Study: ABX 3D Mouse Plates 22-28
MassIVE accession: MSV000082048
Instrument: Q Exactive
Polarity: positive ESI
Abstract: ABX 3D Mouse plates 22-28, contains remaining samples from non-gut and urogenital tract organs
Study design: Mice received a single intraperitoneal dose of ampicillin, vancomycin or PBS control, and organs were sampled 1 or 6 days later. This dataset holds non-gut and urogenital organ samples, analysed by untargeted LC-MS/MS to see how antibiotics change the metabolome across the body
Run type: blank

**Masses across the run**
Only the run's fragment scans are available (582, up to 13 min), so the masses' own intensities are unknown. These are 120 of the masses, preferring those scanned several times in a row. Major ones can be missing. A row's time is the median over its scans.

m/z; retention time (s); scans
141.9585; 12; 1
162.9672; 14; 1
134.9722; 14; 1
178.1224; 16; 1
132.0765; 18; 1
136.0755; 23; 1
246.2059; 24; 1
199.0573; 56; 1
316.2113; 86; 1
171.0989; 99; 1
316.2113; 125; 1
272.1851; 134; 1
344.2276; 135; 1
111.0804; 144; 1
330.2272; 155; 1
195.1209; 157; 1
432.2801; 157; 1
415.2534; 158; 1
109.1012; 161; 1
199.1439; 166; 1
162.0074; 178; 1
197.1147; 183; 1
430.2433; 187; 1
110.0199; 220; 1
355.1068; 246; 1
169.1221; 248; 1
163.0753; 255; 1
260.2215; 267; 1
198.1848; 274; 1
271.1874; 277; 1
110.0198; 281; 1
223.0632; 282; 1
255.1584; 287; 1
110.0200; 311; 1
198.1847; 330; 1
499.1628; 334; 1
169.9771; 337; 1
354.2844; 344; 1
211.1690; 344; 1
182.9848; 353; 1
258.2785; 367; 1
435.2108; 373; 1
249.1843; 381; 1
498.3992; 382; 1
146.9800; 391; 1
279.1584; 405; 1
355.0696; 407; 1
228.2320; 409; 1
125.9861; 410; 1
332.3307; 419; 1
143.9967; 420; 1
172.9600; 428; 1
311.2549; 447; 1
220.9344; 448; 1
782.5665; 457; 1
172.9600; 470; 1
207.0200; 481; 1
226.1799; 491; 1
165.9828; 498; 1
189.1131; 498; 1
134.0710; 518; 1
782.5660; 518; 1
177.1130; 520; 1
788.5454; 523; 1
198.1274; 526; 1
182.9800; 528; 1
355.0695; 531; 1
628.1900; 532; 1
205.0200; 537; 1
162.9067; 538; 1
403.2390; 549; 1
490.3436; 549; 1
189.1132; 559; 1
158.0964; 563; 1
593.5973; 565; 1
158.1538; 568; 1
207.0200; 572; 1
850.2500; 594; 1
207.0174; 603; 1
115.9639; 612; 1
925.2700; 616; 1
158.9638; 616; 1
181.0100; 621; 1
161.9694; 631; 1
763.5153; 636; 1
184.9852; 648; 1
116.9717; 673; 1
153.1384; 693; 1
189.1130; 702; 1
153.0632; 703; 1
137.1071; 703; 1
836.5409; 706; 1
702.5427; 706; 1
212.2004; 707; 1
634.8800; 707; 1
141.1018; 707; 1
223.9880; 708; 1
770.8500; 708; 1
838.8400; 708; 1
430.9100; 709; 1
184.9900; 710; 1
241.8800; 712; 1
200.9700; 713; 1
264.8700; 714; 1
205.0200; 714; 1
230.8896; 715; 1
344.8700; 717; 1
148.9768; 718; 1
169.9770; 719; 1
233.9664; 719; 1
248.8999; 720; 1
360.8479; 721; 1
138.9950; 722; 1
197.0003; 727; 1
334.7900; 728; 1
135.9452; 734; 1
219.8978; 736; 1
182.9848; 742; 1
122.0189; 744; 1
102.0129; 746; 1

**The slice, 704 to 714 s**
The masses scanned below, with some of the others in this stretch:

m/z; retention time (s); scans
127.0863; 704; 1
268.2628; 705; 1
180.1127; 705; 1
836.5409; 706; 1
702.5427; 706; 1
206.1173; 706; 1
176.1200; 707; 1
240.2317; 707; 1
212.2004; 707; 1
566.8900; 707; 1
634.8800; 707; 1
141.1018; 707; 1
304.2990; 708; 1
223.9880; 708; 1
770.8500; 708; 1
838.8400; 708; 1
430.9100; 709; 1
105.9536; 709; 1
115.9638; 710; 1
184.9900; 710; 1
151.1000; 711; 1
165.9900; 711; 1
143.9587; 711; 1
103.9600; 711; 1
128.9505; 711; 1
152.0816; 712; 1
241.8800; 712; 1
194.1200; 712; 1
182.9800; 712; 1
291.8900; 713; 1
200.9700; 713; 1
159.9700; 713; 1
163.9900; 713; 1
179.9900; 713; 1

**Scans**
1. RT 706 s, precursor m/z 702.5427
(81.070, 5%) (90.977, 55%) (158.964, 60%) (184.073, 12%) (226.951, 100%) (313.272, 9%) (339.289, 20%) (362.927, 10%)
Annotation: Composition C39H77NO7P+; not identified further. Some main peaks are unassigned, so the spectrum may be mixed.

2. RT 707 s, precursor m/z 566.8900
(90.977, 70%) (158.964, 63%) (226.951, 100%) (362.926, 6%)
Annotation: Likely salt cluster ion.

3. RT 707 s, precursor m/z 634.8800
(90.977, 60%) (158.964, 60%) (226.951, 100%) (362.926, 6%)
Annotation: Likely salt cluster ion.

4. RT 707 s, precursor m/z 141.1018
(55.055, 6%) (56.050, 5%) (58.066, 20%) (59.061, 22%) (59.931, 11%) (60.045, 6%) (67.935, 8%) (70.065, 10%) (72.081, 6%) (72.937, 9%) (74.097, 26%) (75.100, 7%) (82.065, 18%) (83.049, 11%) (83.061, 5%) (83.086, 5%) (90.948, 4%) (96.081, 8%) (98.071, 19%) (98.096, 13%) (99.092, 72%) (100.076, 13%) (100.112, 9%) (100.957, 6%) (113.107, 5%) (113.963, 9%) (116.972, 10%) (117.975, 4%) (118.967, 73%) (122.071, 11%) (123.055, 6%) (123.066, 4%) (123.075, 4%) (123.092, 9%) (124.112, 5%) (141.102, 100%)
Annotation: C7H13N2O+; most likely C7H12N2O as [M+H]+. No structure assigned.
Fragment ions: 55.055 = C4H7+ (C3H6N2O lost); 56.050 = C3H6N+ (C4H7NO lost); 58.066 = C3H8N+ (C4H5NO lost); 59.061 = C2H7N2+ (C5H6O lost); 60.045 = C2H6NO+ (C5H7N lost); 70.065 = C4H8N+ (C3H5NO lost); 72.081 = C4H10N+ (C3H3NO lost); 74.097 = C4H12N+ (C3HNO lost); 82.065 = C5H8N+ (C2H5NO lost); 83.049 = C5H7O+ (C2H6N2 lost); 83.061 = C4H7N2+ (C3H6O lost); 83.086 = C6H11+ (CH2N2O lost); 96.081 = C6H10N+ (CH3NO lost); 98.096 = C6H12N+ (HNCO lost); 99.092 = C5H11N2+ (C2H2O lost); 100.076 = C5H10NO+ (C2H3N lost); 113.107 = C6H13N2+ (CO lost); 123.092 = C7H11N2+ (H2O lost); 141.102 = C7H13N2O+ (precursor)

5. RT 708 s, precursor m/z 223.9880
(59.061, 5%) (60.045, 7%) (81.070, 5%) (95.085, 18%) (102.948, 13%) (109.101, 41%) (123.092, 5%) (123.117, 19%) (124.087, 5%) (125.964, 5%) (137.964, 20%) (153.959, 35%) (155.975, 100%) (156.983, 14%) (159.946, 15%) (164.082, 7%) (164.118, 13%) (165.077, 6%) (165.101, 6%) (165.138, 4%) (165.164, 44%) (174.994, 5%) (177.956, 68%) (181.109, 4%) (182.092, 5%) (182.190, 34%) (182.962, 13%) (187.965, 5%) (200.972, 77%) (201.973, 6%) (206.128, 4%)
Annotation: Likely inorganic or metal-containing ion.

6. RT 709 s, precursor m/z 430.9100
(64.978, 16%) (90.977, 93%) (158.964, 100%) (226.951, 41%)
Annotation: Likely salt cluster ion.

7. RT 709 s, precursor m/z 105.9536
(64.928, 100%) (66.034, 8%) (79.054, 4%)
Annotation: Likely inorganic or metal-containing ion. This scan alone may not settle the call.

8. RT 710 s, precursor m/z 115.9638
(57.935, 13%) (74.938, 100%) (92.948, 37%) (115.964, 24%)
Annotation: Likely inorganic or metal-containing ion.

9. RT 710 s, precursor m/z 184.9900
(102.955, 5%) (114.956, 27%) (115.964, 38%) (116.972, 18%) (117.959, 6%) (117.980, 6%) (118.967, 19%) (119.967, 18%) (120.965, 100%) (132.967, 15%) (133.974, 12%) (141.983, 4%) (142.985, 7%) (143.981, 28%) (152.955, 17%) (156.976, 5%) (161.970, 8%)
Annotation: Likely inorganic or metal-containing ion.

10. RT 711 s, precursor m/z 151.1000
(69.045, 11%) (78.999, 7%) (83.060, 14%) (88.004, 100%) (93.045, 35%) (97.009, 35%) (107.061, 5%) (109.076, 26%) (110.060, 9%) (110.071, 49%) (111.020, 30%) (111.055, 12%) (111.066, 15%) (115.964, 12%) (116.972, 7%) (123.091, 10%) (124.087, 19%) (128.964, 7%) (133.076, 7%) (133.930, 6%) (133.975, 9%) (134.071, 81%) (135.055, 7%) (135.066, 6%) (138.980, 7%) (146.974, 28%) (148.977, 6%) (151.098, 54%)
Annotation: Best ion formula, uncertain: C7H11N4+.
Fragment ions: 69.045 = C3H5N2+ (C4H6N2 lost); 83.060 = C4H7N2+ (C3H4N2 lost); 93.045 = C5H5N2+ (C2H6N2 lost); 107.061 = C6H7N2+ (CH4N2 lost); 109.076 = C6H9N2+ (CH2N2 lost); 110.071 = C5H8N3+ (C2H3N lost); 111.066 = C4H7N4+ (C3H4 lost); 124.087 = C6H10N3+ (HCN lost); 134.071 = C7H8N3+ (NH3 lost); 135.066 = C6H7N4+ (CH4 lost); 151.098 = C7H11N4+ (precursor)

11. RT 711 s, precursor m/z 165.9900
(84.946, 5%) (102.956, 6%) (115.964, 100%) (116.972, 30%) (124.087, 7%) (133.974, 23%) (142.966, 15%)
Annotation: Likely inorganic or metal-containing ion.

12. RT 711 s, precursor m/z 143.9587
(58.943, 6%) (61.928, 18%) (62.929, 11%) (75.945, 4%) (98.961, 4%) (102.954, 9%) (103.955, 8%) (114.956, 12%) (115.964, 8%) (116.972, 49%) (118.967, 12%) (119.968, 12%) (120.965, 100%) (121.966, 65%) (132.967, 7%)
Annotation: Likely inorganic or metal-containing ion.

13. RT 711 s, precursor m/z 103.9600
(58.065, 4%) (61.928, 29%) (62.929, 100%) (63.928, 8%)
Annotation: Likely inorganic or metal-containing ion.

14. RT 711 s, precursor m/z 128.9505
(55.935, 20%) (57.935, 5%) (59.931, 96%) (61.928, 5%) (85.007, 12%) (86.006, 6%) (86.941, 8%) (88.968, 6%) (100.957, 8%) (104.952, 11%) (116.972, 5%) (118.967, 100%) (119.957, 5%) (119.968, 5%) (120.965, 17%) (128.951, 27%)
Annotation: Likely inorganic or metal-containing ion.

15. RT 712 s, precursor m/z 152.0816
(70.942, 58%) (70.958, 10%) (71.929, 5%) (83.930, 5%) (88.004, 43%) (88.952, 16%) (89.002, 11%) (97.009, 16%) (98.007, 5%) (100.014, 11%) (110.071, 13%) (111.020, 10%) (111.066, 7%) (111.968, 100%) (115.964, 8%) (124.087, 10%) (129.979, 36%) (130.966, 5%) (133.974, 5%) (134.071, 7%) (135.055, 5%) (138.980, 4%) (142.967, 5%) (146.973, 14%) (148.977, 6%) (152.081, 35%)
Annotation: Best ion formula, uncertain: C7H10N3O+. Some main peaks are unassigned, so the spectrum may be mixed.

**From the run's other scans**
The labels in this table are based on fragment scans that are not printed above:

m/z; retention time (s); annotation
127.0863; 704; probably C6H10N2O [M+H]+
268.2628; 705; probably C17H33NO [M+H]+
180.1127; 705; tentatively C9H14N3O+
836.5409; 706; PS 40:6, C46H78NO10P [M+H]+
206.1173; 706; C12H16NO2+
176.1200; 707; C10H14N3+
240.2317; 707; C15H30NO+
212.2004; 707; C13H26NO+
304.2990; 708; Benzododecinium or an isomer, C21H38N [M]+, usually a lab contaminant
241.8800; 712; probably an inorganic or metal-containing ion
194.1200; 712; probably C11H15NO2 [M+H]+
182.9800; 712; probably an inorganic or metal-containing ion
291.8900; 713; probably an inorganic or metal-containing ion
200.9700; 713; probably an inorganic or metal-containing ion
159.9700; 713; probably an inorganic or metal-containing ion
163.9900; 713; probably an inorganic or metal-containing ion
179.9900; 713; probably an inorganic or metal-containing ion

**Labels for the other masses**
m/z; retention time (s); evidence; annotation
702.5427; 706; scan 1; probably C39H77NO7P+ (the spectrum may be mixed)
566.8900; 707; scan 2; probably a salt cluster ion
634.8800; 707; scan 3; probably a salt cluster ion
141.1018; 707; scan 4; probably C7H12N2O [M+H]+
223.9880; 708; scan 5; probably an inorganic or metal-containing ion
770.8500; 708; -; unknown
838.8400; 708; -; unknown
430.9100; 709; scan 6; probably a salt cluster ion
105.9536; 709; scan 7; probably an inorganic or metal-containing ion
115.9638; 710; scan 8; probably an inorganic or metal-containing ion
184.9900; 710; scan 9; probably an inorganic or metal-containing ion
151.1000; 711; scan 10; tentatively C7H11N4+
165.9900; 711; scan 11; probably an inorganic or metal-containing ion
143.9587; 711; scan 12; probably an inorganic or metal-containing ion
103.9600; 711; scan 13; probably an inorganic or metal-containing ion
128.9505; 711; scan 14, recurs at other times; probably an inorganic or metal-containing ion (perhaps background, or a peak's tail)
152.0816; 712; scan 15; tentatively C7H10N3O+ (the spectrum may be mixed)